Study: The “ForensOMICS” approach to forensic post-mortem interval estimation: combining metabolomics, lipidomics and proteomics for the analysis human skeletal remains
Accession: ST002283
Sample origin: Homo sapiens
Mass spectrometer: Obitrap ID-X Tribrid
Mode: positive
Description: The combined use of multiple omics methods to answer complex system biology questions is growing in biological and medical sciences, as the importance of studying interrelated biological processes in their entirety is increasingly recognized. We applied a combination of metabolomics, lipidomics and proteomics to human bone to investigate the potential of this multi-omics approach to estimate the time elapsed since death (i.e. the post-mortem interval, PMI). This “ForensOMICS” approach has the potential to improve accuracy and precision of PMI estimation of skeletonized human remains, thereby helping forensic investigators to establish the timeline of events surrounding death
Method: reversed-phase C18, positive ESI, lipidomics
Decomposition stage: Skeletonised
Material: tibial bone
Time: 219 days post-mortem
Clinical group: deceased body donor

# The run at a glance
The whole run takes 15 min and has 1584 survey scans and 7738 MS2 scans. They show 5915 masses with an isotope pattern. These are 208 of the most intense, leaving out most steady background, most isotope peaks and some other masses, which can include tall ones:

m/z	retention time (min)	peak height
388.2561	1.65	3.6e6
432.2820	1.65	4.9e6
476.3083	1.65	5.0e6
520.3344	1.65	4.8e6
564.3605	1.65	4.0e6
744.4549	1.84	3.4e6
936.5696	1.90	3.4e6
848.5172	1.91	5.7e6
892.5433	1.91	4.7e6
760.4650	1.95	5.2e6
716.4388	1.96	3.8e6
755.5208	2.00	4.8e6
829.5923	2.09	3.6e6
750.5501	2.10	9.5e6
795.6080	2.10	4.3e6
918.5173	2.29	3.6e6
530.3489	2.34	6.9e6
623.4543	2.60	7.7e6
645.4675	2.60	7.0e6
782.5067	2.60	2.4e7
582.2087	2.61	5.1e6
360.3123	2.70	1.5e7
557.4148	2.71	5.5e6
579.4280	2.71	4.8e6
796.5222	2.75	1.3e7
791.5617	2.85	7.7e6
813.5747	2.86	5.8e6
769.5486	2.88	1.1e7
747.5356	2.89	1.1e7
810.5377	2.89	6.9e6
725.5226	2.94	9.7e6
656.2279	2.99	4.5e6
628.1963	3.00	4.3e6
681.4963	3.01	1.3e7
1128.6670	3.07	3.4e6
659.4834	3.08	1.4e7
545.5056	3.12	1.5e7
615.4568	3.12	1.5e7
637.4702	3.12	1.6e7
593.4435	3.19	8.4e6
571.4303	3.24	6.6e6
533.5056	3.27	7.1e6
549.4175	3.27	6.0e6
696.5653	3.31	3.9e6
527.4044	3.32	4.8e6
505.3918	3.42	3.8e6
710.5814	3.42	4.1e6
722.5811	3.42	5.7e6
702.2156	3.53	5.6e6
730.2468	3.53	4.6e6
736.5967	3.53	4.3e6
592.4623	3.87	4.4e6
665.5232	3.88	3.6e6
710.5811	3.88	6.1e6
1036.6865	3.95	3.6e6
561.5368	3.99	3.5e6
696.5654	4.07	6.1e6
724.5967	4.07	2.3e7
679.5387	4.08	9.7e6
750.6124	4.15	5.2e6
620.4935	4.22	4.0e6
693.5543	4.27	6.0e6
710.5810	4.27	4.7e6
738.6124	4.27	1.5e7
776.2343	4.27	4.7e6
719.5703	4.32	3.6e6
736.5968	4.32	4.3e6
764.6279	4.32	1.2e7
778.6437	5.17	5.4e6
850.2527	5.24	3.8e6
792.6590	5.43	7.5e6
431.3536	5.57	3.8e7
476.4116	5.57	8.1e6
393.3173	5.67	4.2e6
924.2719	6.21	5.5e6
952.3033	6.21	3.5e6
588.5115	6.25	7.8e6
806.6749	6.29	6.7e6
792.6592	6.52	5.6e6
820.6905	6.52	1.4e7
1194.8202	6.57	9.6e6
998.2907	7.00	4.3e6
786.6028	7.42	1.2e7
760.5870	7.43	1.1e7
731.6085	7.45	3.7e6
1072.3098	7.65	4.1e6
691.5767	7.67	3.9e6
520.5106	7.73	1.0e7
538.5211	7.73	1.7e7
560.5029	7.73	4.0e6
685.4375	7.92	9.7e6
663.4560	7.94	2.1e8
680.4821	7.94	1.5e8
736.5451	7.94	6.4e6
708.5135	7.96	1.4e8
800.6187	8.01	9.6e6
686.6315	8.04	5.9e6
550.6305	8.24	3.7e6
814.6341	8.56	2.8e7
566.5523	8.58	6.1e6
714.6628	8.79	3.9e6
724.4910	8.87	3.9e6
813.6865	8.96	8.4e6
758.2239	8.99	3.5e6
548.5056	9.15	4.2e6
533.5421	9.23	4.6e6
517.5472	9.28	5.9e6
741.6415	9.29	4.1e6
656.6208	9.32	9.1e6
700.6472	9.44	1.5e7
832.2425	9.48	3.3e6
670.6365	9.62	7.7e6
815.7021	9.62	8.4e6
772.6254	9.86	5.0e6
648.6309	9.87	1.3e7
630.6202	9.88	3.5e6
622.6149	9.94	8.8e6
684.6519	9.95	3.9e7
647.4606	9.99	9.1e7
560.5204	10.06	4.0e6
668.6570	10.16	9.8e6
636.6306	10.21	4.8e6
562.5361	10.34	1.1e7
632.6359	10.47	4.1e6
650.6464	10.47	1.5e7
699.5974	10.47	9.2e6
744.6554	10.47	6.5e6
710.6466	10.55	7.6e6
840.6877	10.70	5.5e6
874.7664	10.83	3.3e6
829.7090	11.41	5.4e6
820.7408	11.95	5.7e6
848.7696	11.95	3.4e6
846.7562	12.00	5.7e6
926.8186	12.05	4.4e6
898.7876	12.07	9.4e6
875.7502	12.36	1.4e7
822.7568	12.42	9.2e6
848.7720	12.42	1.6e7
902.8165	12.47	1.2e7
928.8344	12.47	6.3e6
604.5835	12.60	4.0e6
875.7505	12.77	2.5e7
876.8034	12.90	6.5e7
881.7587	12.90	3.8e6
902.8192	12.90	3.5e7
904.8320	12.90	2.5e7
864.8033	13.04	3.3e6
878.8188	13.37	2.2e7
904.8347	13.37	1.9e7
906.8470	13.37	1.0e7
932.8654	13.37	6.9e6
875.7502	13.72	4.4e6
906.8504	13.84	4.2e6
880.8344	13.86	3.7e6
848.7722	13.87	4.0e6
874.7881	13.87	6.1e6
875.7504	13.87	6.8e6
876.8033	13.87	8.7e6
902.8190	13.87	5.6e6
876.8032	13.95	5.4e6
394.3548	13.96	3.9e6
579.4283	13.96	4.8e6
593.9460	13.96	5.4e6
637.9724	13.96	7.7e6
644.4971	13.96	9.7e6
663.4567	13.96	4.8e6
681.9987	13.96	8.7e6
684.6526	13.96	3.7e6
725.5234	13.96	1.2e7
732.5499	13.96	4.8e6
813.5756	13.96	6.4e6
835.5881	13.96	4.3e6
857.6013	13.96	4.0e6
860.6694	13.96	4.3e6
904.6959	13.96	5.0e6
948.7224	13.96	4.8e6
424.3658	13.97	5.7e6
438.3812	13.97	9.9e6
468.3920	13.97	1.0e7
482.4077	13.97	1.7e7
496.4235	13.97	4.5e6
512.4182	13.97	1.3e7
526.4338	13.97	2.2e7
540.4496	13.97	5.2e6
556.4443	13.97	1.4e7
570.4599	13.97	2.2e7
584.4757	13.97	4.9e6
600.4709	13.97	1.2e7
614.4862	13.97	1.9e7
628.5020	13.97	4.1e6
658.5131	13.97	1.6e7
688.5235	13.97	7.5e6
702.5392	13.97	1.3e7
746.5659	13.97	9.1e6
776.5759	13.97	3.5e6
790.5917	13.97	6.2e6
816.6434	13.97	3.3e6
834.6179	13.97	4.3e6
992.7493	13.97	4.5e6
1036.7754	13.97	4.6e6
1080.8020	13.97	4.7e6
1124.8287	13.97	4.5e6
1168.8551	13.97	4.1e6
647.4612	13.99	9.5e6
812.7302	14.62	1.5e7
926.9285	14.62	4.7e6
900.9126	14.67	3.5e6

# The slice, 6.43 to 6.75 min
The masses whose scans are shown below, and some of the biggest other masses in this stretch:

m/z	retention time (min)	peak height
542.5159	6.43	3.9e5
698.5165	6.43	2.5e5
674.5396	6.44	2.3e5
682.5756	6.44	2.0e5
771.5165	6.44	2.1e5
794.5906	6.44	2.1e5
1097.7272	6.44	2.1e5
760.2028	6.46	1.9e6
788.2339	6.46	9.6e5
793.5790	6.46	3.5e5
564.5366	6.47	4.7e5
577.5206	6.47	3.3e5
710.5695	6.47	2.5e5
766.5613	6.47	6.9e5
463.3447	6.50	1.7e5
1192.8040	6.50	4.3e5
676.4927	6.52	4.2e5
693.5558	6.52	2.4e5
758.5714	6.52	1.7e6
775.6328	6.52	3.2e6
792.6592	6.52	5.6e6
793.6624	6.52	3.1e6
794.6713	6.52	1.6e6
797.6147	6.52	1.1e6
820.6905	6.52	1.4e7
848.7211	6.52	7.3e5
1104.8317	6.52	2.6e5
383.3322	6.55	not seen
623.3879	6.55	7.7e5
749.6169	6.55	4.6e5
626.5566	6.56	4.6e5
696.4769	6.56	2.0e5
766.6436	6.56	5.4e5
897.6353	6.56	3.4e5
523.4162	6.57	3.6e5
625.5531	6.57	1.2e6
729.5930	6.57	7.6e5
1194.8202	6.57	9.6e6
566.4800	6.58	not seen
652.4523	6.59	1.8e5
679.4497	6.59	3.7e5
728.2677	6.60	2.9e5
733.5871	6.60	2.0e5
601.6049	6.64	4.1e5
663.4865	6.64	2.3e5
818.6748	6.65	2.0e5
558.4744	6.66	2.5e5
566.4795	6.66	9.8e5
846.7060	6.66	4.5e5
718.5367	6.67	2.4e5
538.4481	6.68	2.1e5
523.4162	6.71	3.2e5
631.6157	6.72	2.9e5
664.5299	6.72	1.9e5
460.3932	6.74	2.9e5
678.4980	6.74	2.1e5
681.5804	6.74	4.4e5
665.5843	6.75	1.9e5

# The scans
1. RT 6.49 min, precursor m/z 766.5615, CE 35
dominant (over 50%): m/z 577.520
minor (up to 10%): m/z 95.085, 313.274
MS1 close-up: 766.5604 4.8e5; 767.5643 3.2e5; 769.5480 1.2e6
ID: phosphatidylglycerol (or its isomer BMP); PG 34:1; C40H77O10P; [M+NH4]+. Only the total of carbons and double bonds is known.
Peak formulas, by exact mass: 577.520 C37H69O4+

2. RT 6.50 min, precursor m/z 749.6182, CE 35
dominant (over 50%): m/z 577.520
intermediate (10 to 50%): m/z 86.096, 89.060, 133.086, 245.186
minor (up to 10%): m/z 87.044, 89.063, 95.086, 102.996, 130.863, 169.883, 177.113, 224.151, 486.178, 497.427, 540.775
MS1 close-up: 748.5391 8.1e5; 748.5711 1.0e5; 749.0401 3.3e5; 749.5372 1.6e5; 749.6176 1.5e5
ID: By mass alone: 89.060 C4H9O2+, 87.044 C4H7O2+, 86.096 C5H12N+. Commonly read as 89.060 (polyethylene glycol unit), though other structures fit. The spectrum may be mixed.

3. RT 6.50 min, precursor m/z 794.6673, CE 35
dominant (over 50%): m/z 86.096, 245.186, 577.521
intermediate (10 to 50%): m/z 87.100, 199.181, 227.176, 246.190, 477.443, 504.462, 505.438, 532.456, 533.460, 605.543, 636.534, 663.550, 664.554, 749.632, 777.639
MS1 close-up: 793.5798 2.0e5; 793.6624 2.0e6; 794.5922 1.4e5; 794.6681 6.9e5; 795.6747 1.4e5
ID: Mass differences fit NH3 to 777.639. By mass alone: 86.096 C5H12N+.

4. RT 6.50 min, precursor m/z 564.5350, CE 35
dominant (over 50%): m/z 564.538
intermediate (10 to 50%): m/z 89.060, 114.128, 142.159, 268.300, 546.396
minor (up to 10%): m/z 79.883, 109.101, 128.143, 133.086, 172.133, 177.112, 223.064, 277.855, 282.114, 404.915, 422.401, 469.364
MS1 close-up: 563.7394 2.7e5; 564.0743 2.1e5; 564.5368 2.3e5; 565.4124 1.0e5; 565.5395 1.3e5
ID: Ion formula probably C36H70NO3+. A better scan would help confirm this. The spectrum may be mixed.
Peak formulas, by exact mass: 109.101 C8H13+; 114.128 C7H16N+; 128.143 C8H18N+; 142.159 C9H20N+; 172.133 C9H18NO2+; 268.300 C18H38N+; 422.401 C27H52NO2+; 564.538 C36H70NO3+ (precursor)

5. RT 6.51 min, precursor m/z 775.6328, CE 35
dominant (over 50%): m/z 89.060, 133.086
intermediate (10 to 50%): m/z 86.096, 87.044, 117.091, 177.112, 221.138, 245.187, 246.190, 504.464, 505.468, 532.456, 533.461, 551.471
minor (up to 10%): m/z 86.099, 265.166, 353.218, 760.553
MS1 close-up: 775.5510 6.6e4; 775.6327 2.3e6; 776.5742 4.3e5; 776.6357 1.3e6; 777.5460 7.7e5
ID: Ion formula probably C45H83N4O6+. A better scan would help confirm this.
Peak formulas, by exact mass: 86.096 C5H12N+; 87.044 C4H7O2+; 117.091 C6H13O2+; 245.187 C12H25N2O3+; 353.218 C17H29N4O4+; 504.464 C29H62NO5+; 505.468 C27H61N4O4+; 551.471 C37H61NO2+•

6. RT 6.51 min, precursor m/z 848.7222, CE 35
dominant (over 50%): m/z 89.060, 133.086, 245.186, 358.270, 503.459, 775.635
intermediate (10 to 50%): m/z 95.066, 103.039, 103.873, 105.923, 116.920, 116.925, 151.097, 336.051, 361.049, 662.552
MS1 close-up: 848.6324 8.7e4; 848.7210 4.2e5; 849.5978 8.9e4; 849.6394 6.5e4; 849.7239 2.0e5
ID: By mass alone: 151.097 C6H15O4+, 103.039 C4H7O3+, 89.060 C4H9O2+. Commonly read as 89.060 (polyethylene glycol unit), though other structures fit.

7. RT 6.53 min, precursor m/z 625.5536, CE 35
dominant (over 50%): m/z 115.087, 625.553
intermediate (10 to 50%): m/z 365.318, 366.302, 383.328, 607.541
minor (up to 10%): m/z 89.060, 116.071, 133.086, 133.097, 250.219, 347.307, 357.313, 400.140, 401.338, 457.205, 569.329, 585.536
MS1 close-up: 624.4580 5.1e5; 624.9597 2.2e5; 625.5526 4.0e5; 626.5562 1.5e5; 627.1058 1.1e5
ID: Likely formula C37H72N2O5 ([M+H]+, ion C37H73N2O5+).
Candidates for C37H72N2O5 [M+H]+, with the chance of each: Ornithine-containing lipid, CC(C)CCCCCCCCCCCC(=O)OC(CCCCCCCCCCCC(C)C)CC(=O)NC(CCCN)C(=O)O 13%; not listed 87%
Peak formulas, by exact mass: 115.087 C5H11N2O+; 116.071 C5H10NO2+; 365.318 C22H41N2O2+; 366.302 C22H40NO3+; 383.328 C22H43N2O3+; 401.338 C22H45N2O4+; 607.541 C37H71N2O4+ (loss of H2O); 625.553 C37H73N2O5+ (precursor)

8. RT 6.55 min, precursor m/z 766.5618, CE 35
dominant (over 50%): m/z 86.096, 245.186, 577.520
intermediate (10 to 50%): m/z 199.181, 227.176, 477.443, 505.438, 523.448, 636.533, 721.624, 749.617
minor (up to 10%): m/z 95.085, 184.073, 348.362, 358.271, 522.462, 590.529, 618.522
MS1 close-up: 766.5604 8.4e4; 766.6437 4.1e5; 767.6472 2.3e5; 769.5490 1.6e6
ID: Ion formula probably C40H81NO10P+. The spectrum may be mixed.
Peak formulas, by exact mass: 95.085 C7H11+; 184.073 C5H15NO4P+; 348.362 C24H46N+; 477.443 C28H62O3P+; 505.438 C29H62O4P+; 523.448 C29H64O5P+; 577.520 C37H69O4+; 590.529 C34H73NO4P+; 618.522 C35H73NO5P+; 636.533 C35H75NO6P+

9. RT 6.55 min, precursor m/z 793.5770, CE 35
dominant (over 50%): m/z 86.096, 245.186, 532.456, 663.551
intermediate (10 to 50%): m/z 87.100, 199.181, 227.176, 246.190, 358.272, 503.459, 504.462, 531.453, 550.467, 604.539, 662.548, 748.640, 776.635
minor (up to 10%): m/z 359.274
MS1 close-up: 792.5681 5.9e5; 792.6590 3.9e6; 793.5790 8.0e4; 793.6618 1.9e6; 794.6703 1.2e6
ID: By mass alone: 86.096 C5H12N+. The spectrum may be mixed.

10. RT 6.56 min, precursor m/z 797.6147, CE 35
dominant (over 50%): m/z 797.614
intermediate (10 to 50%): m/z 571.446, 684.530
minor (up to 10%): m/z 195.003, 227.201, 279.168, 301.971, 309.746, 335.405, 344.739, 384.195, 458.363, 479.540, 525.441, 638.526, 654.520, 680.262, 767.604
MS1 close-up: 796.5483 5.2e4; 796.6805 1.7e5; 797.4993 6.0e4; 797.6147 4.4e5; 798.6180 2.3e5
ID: Appears at about the same time as scan 5, and the two masses fit one molecule, C45H82N4O6, as [M+H]+ there and [M+Na]+ here. The ion is then C45H82N4NaO6+.
Peak formulas, by exact mass: 227.201 C14H27O2+; 279.168 C13H24N2NaO3+; 384.195 C26H26NO2+; 767.604 C44H80N4NaO5+ (loss of CH2O); 797.614 C45H82N4NaO6+ (precursor)

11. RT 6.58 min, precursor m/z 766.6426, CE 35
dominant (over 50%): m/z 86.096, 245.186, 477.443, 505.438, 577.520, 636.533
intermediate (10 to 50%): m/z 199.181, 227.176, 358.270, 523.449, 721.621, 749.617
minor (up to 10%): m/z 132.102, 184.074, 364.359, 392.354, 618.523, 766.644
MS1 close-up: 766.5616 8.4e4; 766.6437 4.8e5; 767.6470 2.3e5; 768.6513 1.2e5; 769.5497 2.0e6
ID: Ion formula probably C43H84N5O6+.
Peak formulas, by exact mass: 86.096 C5H12N+; 132.102 C6H14NO2+; 199.181 C11H23N2O+; 227.176 C12H23N2O2+; 245.186 C12H25N2O3+; 358.270 C18H36N3O4+; 364.359 C24H46NO+; 392.354 C25H46NO2+; 477.443 C30H57N2O2+; 505.438 C31H57N2O3+; 523.449 C31H59N2O4+; 577.520 C37H69O4+; 721.621 C42H81N4O5+ (loss of CH3NO); 749.617 C43H81N4O6+ (loss of NH3); 766.644 C43H84N5O6+ (precursor)

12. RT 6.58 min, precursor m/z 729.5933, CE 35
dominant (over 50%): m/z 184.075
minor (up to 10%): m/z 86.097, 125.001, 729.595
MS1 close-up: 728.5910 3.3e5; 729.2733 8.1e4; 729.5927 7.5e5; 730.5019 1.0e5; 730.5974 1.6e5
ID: Lipid SM 36:2;O2 (C41H81N2O6P, [M+H]+); chains and positions are not fixed.
Peak formulas, by exact mass: 86.097 C5H12N+; 125.001 C2H6O4P+; 184.075 C12H10NO+; 729.595 C41H82N2O6P+ (precursor)

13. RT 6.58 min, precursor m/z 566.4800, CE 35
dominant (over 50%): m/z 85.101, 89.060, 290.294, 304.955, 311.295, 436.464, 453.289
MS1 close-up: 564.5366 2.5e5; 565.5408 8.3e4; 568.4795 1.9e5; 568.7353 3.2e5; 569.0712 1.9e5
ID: Ion formula probably C34H64NO5+. A better scan would help confirm this.
Peak formulas, by exact mass: 85.101 C6H13+; 311.295 C20H39O2+

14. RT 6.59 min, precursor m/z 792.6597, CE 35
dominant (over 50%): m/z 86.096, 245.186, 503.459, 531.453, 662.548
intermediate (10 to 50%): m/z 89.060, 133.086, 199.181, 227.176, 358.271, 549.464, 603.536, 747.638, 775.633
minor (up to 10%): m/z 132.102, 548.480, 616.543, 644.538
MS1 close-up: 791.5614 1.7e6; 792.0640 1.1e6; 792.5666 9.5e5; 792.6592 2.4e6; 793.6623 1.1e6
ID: Appears at about the same time as scan 5, and the two masses fit one molecule, C45H82N4O6, as [M+H]+ there and [M+NH4]+ here. That would make the ion C45H86N5O6+.
Peak formulas, by exact mass: 86.096 C5H12N+; 132.102 C6H14NO2+; 199.181 C11H23N2O+; 227.176 C12H23N2O2+; 245.186 C12H25N2O3+; 358.271 C18H36N3O4+; 503.459 C32H59N2O2+; 531.453 C33H59N2O3+; 548.480 C33H62N3O3+; 549.464 C33H61N2O4+; 603.536 C39H71O4+; 616.543 C38H70N3O3+; 662.548 C39H72N3O5+; 747.638 C44H83N4O5+ (loss of CH3NO); 775.633 C45H83N4O6+ (loss of NH3)

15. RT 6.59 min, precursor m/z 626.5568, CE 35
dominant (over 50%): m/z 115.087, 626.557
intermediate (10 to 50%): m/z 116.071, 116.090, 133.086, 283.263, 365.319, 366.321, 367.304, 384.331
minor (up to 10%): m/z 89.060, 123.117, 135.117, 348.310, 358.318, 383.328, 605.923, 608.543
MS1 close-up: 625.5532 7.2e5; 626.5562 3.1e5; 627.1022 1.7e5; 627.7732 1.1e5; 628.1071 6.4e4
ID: Tentatively 5-amino-2-(9-dodecanoyloxyicosanoylamino)pentanoic acid, CCCCCCCCCCCC(=O)OC(CCCCCCCCCCC)CCCCCCCC(=O)NC(CCCN)C(=O)O or a related isomer (C37H72N2O5, [M+H]+). The selected precursor is its M+1 isotope peak.

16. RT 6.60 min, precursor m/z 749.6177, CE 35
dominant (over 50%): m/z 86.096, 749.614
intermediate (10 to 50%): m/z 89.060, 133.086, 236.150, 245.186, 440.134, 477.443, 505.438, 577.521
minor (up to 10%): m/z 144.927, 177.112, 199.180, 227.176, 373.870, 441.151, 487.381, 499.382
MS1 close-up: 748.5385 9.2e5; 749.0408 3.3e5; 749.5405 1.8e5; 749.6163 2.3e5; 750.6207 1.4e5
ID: Elutes with scan 11, whose fragments include this mass, so it may be a piece broken off in the ion source. Without that clue: By mass alone: 89.060 C4H9O2+, 86.096 C5H12N+. Commonly read as 89.060 (polyethylene glycol unit), 86.096 (leucine or isoleucine immonium), though other structures fit. The spectrum may be mixed.

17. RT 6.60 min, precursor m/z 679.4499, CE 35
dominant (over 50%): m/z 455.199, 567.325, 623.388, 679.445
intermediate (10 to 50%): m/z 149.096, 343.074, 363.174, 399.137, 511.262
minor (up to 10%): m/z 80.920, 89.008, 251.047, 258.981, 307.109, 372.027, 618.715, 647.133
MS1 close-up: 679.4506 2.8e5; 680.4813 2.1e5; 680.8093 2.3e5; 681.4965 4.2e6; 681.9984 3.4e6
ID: Mass differences fit C4H8 to 623.388. By mass alone: 149.096 C10H13O+.

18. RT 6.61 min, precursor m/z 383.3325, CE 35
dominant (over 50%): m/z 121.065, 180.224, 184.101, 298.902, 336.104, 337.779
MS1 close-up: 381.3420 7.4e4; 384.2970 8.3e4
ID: Ion formula probably C27H43O+. A better scan would help confirm this. Some main peaks are unassigned, so the spectrum may be mixed.

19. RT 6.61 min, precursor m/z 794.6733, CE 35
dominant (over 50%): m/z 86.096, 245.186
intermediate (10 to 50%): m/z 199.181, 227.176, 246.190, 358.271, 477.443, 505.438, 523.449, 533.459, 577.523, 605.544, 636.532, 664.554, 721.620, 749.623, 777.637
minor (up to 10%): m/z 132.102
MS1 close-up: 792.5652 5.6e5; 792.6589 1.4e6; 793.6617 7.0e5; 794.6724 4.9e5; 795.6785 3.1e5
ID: By mass alone: 132.102 C6H14NO2+, 86.096 C5H12N+. Commonly read as 86.096 (leucine or isoleucine immonium), though other structures fit.

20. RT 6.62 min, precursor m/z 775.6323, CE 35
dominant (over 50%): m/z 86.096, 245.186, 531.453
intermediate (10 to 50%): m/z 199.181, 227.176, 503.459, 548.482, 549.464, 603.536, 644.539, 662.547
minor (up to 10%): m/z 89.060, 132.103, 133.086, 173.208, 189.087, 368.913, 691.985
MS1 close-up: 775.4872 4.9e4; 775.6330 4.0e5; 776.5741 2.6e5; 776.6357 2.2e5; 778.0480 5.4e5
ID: Elutes with scan 14, and the two masses fit one molecule, C45H82N4O6, as [M+NH4]+ there and [M+H]+ here. The ion is then C45H83N4O6+.
Peak formulas, by exact mass: 86.096 C5H12N+; 132.103 C6H14NO2+; 189.087 C7H13N2O4+; 199.181 C11H23N2O+; 227.176 C12H23N2O2+; 245.186 C12H25N2O3+; 503.459 C32H59N2O2+; 531.453 C33H59N2O3+; 548.482 C35H64O4+•; 549.464 C33H61N2O4+; 603.536 C39H71O4+; 662.547 C39H72N3O5+

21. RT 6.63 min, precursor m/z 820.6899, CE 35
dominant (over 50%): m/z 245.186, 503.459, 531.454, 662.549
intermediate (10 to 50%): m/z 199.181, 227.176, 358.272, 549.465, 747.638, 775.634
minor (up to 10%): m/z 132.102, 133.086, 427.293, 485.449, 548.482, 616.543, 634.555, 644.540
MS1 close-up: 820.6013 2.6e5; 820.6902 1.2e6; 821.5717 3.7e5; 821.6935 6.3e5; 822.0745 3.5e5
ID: By mass alone: 132.102 C6H14NO2+.

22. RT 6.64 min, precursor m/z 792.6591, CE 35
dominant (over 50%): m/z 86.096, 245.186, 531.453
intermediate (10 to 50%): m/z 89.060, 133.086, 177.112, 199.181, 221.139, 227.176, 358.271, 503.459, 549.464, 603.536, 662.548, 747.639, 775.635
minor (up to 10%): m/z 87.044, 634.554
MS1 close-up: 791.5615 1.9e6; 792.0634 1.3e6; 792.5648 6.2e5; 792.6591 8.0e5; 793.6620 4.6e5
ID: Appears at about the same time as scan 5, and together they fit one molecule, C45H82N4O6, as [M+H]+ there and [M+NH4]+ here. The ion is then C45H86N5O6+.
Peak formulas, by exact mass: 86.096 C5H12N+; 87.044 C4H7O2+; 199.181 C11H23N2O+; 227.176 C12H23N2O2+; 245.186 C12H25N2O3+; 358.271 C18H36N3O4+; 503.459 C32H59N2O2+; 531.453 C33H59N2O3+; 549.464 C33H61N2O4+; 603.536 C39H71O4+; 634.554 C38H72N3O4+; 662.548 C39H72N3O5+; 747.639 C44H83N4O5+ (loss of CH3NO)

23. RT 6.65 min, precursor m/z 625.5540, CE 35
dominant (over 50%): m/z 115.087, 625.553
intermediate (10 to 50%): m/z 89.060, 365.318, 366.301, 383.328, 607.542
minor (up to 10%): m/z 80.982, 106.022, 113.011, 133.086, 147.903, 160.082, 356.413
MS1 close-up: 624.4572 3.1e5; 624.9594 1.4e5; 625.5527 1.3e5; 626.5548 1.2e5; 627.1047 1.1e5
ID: By mass alone: 115.087 C5H11N2O+, 89.060 C4H9O2+. Commonly read as 89.060 (polyethylene glycol unit), though other structures fit. The spectrum may be mixed.

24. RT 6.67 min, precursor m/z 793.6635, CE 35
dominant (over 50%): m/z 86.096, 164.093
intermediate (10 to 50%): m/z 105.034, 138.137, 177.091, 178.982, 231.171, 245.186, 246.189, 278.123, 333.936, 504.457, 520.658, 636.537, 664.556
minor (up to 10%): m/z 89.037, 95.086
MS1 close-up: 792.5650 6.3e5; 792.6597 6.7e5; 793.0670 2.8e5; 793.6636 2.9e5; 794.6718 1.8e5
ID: Ion formula probably C45H86N5O6+. The selected precursor is its M+1 isotope peak. The spectrum may be mixed.

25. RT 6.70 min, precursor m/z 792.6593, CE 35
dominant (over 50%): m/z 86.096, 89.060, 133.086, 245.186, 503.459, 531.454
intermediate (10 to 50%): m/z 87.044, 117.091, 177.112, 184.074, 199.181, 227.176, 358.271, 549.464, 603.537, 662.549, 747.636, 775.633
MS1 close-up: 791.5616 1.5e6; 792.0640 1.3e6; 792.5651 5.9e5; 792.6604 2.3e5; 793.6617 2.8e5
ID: Appears at about the same time as scan 5, and the two masses fit one molecule, C45H82N4O6, as [M+H]+ there and [M+NH4]+ here. From this scan alone: By mass alone: 117.091 C6H13O2+, 89.060 C4H9O2+, 87.044 C4H7O2+, 86.096 C5H12N+. Commonly read as 89.060 (polyethylene glycol unit), though other structures fit. The spectrum may be mixed.

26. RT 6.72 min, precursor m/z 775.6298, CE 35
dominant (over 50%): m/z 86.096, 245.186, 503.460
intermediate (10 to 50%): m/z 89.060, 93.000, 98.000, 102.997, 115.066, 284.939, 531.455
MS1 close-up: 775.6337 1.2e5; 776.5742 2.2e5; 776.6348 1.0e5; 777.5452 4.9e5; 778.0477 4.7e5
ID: Elutes with scan 14, and together they fit one molecule, C45H82N4O6, as [M+NH4]+ there and [M+H]+ here. That would make the ion C45H83N4O6+.
Peak formulas, by exact mass: 86.096 C5H12N+; 98.000 C4H2O3+•; 245.186 C12H25N2O3+

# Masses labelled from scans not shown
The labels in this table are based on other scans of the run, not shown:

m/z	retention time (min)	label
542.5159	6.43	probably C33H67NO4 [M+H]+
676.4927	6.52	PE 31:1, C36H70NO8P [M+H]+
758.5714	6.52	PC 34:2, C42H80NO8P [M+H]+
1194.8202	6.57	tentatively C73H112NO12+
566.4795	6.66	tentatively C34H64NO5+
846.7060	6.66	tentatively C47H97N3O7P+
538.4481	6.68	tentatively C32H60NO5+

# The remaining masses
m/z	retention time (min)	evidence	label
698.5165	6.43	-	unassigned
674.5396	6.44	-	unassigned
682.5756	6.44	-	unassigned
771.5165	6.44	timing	probably [M+Na]+ of the molecule that gives 766.5613 (PG 34:1 or its isomer BMP)
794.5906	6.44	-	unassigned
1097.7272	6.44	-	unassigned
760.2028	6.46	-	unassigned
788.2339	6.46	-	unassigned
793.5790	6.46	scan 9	unassigned
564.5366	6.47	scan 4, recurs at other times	tentatively C36H70NO3+ (the spectrum may be mixed) (perhaps background, or a peak's tail)
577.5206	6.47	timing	probably an in-source fragment of the molecule that gives 766.5613 (PG 34:1 or its isomer BMP)
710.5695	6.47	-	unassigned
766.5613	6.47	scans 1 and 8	PG 34:1 or its isomer BMP, C40H77O10P [M+NH4]+
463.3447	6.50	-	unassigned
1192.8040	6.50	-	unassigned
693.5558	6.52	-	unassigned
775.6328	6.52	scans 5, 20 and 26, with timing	probably [M+H]+ of the molecule that gives 792.6592 (C45H82N4O6)
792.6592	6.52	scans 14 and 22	probably C45H82N4O6 [M+NH4]+
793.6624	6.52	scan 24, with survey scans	probably an isotope peak of 792.6592
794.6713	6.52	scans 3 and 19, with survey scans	probably an isotope peak of 792.6592
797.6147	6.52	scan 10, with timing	probably [M+Na]+ of the molecule that gives 792.6592 (C45H82N4O6)
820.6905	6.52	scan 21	unassigned
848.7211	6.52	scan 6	unassigned
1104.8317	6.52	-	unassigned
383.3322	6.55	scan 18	tentatively C27H43O+ (the spectrum may be mixed) (not in the survey scan, so doubtful)
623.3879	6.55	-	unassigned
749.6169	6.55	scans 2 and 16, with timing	probably an in-source fragment of the molecule that gives 766.6436 (tentatively C43H84N5O6+)
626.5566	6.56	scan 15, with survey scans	probably an isotope peak of 625.5531
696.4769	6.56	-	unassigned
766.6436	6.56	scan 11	tentatively C43H84N5O6+
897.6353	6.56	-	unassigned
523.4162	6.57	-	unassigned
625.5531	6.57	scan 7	probably C37H72N2O5 [M+H]+
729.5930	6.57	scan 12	SM 36:2;O2, C41H81N2O6P [M+H]+
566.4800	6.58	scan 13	tentatively C34H64NO5+ (not in the survey scan, so doubtful)
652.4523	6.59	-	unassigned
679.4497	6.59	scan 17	unassigned
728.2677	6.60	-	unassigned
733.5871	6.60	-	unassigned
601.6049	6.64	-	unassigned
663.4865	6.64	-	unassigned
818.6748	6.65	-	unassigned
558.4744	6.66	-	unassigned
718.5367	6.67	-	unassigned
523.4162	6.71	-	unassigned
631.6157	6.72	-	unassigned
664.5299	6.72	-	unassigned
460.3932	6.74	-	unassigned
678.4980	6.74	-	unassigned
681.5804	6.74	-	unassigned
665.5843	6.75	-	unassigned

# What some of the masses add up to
- At 6.47 min, 3 masses probably come from one molecule, PG 34:1 or its isomer BMP (C40H77O10P): 766.5613 [M+NH4]+, 771.5165 [M+Na]+ and 577.5206 fragment.
- At 6.52 min, 3 masses probably come from one molecule, C45H82N4O6: 792.6592 [M+NH4]+, 775.6328 [M+H]+ and 797.6147 [M+Na]+.